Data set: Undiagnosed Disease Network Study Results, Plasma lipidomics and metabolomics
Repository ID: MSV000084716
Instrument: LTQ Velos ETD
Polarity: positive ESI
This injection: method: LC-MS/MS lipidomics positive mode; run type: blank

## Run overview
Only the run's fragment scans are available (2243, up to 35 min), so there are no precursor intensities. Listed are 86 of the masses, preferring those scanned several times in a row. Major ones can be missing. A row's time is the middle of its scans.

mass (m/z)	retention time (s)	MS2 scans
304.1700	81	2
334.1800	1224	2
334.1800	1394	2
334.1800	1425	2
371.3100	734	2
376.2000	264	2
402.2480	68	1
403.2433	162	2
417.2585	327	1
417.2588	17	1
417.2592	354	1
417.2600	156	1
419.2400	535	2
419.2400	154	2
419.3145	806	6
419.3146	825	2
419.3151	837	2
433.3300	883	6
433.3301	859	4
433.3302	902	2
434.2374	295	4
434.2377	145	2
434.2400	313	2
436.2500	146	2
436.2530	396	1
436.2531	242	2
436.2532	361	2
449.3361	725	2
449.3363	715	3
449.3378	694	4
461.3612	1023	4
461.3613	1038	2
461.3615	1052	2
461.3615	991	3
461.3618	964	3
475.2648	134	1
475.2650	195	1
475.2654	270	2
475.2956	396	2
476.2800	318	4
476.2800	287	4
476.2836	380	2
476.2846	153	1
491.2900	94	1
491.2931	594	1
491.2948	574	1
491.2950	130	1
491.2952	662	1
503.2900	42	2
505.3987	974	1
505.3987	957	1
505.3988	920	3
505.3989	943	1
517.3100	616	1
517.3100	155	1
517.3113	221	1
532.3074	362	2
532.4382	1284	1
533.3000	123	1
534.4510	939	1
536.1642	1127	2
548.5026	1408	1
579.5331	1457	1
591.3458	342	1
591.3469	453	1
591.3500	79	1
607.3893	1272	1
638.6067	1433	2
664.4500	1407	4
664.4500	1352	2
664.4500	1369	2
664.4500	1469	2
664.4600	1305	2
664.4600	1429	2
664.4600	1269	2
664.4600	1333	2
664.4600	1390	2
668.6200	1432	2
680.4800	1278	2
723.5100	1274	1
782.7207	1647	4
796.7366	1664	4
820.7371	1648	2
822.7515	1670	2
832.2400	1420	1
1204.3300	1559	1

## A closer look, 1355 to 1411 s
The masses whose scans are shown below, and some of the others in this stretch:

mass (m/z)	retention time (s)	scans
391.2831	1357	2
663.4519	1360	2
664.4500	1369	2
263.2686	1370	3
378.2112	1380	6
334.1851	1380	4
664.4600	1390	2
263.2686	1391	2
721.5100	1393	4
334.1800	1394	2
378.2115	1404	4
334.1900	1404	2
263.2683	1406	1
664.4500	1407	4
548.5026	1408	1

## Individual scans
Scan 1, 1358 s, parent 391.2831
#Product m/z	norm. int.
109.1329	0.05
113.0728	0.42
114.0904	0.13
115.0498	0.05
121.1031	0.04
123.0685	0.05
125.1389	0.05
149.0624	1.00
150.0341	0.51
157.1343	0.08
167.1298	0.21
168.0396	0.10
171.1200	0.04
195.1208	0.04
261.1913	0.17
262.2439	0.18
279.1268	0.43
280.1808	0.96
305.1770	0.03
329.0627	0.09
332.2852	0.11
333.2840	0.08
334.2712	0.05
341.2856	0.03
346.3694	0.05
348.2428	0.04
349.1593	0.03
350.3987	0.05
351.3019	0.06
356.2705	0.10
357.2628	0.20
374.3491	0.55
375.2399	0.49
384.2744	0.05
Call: Ion formula probably C24H39O4+. This scan alone may not settle the call. Some main peaks are unassigned, so the spectrum may be mixed.

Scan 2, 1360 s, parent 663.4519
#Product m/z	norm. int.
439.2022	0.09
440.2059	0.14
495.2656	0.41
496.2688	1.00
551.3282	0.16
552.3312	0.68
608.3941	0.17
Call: Likely Tris(2,4-di-tert-butylphenyl)phosphate, CC(C)(C)c1ccc(OP(=O)(Oc2ccc(C(C)(C)C)cc2C(C)(C)C)Oc2ccc(C(C)(C)C)cc2C(C)(C)C)c(C(C)(C)C)c1 (C42H63O4P, [M+H]+). Class: Organic phosphoric acids and derivatives.
Structure candidates for C42H63O4P [M+H]+, most likely first:
Tris(2,4-di-tert-butylphenyl)phosphate, CC(C)(C)c1ccc(OP(=O)(Oc2ccc(C(C)(C)C)cc2C(C)(C)C)Oc2ccc(C(C)(C)C)cc2C(C)(C)C)c(C(C)(C)C)c1 82%
not listed 18%
Assigned peaks:
439.2022 C26H32O4P+
495.2656 C30H40O4P+
551.3282 C34H48O4P+
552.3312 C34H49O4P+•
608.3941 C38H57O4P+•

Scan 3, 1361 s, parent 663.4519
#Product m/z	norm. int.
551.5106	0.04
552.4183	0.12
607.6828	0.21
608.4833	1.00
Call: The ion is C42H64O4P+. This scan alone may not settle the call.

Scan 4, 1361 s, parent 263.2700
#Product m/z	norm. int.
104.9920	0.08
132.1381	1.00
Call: Ion formula probably C14H35N2O2+.
Assigned peaks:
132.1381 C7H18NO+

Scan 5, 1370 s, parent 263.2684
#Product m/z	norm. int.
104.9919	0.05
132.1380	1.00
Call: Ion formula probably C14H35N2O2+.
Assigned peaks:
132.1380 C7H18NO+

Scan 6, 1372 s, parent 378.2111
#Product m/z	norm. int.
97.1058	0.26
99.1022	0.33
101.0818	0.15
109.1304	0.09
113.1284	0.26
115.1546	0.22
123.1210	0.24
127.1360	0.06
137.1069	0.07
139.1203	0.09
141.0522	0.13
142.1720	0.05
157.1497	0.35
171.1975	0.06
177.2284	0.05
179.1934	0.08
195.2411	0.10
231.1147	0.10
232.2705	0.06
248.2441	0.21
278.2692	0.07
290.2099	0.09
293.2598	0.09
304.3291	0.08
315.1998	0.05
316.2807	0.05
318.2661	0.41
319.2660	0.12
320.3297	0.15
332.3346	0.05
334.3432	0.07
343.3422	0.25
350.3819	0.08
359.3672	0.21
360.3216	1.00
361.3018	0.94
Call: Ion formula probably C17H32NO8+. This scan alone may not settle the call.

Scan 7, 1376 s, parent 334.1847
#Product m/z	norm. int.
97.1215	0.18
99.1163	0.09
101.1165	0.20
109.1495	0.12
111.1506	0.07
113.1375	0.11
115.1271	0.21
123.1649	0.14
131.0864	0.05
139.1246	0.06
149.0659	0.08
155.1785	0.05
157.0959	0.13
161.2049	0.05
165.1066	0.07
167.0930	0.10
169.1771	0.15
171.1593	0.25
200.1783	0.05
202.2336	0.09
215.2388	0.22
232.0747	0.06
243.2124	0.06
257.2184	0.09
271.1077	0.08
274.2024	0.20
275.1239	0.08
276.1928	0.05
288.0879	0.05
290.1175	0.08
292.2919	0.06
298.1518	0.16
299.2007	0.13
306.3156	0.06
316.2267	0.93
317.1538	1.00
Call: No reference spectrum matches. Formula: undetermined. By mass alone: 171.1593 C8H19N4+, 131.0864 C10H11+, 99.1163 C7H15+.

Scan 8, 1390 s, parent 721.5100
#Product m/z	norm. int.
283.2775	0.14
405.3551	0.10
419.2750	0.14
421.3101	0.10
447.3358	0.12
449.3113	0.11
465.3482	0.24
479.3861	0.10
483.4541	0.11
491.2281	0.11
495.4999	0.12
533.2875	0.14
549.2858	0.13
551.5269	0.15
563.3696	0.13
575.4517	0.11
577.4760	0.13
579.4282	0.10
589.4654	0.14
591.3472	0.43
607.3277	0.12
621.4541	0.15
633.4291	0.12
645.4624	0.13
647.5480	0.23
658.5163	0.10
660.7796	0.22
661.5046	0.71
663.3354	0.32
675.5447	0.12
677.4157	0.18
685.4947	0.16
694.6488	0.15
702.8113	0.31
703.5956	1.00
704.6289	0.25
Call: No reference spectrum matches. Formula: undetermined. Losses from the precursor: C5H8O4 to 589.4654, C6H10O4 to 575.4517.

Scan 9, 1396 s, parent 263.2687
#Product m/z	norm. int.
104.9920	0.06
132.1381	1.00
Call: Ion formula probably C14H35N2O2+.
Assigned peaks:
132.1381 C7H18NO+

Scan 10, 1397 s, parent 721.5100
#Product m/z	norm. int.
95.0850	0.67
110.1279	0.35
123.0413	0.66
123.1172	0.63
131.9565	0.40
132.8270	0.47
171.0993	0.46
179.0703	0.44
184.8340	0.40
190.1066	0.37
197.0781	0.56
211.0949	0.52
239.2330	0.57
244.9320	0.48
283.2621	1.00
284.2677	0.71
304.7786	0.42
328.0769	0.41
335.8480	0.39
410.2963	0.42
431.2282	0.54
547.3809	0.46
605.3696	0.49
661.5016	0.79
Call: Tentatively the lipid PS O-31:2 (C37H70NO9P, [M+NH4]+).

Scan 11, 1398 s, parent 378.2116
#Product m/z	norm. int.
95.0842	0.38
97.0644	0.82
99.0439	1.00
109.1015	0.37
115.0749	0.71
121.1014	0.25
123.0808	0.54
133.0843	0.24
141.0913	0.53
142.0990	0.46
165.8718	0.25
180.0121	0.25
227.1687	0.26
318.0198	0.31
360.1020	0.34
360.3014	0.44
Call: Ion formula probably C17H32NO8+. This scan alone may not settle the call.
Structure candidates for C17H28O8 [M+NH4]+, most likely first:
CC(=O)OCC1OC(OCCCCC(=O)O)C(C)C(C)C1OC(C)=O 9%
CC(=O)OCC1OC(OCCCCC(=O)O)C(OC(C)=O)C(C)C1C 3%
not listed 88%
Assigned peaks:
95.0842 C7H11+
97.0644 C6H9O+
99.0439 C5H7O2+
109.1015 C8H13+
115.0749 C6H11O2+
121.1014 C9H13+
123.0808 C8H11O+
141.0913 C8H13O2+

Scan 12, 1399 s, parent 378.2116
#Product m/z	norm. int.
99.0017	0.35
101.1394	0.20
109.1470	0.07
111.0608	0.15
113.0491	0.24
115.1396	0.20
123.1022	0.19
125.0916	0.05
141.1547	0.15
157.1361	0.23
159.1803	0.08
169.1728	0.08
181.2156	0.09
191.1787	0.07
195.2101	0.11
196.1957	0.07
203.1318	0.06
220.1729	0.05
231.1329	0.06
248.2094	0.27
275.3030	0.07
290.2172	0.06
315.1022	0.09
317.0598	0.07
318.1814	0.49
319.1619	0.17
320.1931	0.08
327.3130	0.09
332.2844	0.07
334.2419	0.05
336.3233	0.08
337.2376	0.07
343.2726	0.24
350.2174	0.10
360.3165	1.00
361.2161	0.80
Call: Ion formula probably C17H32NO8+. This scan alone may not settle the call.

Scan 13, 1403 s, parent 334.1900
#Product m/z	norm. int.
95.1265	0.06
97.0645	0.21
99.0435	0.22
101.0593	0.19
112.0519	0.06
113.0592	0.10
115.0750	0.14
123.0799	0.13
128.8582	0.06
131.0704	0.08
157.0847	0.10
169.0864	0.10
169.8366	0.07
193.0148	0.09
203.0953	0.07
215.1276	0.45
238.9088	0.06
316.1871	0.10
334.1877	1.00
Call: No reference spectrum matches. Formula: undetermined.

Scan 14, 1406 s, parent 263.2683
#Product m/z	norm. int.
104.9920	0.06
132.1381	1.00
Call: Ion formula probably C14H35N2O2+.
Assigned peaks:
132.1381 C7H18NO+

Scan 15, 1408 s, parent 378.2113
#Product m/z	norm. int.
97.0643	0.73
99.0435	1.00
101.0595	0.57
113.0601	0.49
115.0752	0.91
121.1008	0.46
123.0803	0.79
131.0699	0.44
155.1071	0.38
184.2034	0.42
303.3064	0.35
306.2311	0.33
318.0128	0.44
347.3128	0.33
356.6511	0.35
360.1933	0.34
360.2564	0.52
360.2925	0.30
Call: Ion formula probably C17H32NO8+. This scan alone may not settle the call.
Structure candidates for C17H28O8 [M+NH4]+, most likely first:
CC(=O)OCC1OC(OCCCCC(=O)O)C(C)C(C)C1OC(C)=O 9%
CC(=O)OCC1OC(OCCCCC(=O)O)C(OC(C)=O)C(C)C1C 3%
not listed 88%
Assigned peaks:
97.0643 C6H9O+
99.0435 C5H7O2+
101.0595 C5H9O2+
113.0601 C6H9O2+
115.0752 C6H11O2+
121.1008 C9H13+
123.0803 C8H11O+
131.0699 C6H11O3+
155.1071 C9H15O2+

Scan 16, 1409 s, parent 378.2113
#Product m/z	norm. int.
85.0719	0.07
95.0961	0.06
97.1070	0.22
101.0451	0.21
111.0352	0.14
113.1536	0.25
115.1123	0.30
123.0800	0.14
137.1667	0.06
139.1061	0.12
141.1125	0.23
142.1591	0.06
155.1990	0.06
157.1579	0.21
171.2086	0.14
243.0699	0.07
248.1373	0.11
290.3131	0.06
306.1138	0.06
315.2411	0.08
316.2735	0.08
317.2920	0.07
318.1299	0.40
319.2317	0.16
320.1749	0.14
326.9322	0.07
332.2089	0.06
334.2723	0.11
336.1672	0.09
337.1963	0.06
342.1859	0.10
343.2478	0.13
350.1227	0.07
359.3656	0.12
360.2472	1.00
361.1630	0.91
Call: Ion formula probably C17H32NO8+. This scan alone may not settle the call.

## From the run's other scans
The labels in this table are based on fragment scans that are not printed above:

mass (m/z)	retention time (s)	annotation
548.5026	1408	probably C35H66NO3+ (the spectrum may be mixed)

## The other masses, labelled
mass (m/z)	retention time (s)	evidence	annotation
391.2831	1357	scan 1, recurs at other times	tentatively C24H39O4+ (the spectrum may be mixed) (perhaps background, or a peak's tail)
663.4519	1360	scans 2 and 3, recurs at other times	likely Tris(2,4-di-tert-butylphenyl)phosphate, C42H63O4P [M+H]+, usually a lab contaminant (perhaps background, or a peak's tail)
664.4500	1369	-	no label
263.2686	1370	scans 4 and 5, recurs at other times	tentatively C14H35N2O2+ (perhaps background, or a peak's tail)
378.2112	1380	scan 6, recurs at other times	tentatively C17H32NO8+ (perhaps background, or a peak's tail)
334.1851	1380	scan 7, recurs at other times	no label (perhaps background, or a peak's tail)
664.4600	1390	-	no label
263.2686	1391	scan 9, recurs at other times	tentatively C14H35N2O2+ (perhaps background, or a peak's tail)
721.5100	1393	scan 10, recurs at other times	tentatively PS O-31:2, C37H70NO9P [M+NH4]+ (perhaps background, or a peak's tail)
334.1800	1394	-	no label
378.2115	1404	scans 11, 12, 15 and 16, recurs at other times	tentatively C17H32NO8+ (perhaps background, or a peak's tail)
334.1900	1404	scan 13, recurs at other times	no label (perhaps background, or a peak's tail)
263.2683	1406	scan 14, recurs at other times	tentatively C14H35N2O2+ (perhaps background, or a peak's tail)
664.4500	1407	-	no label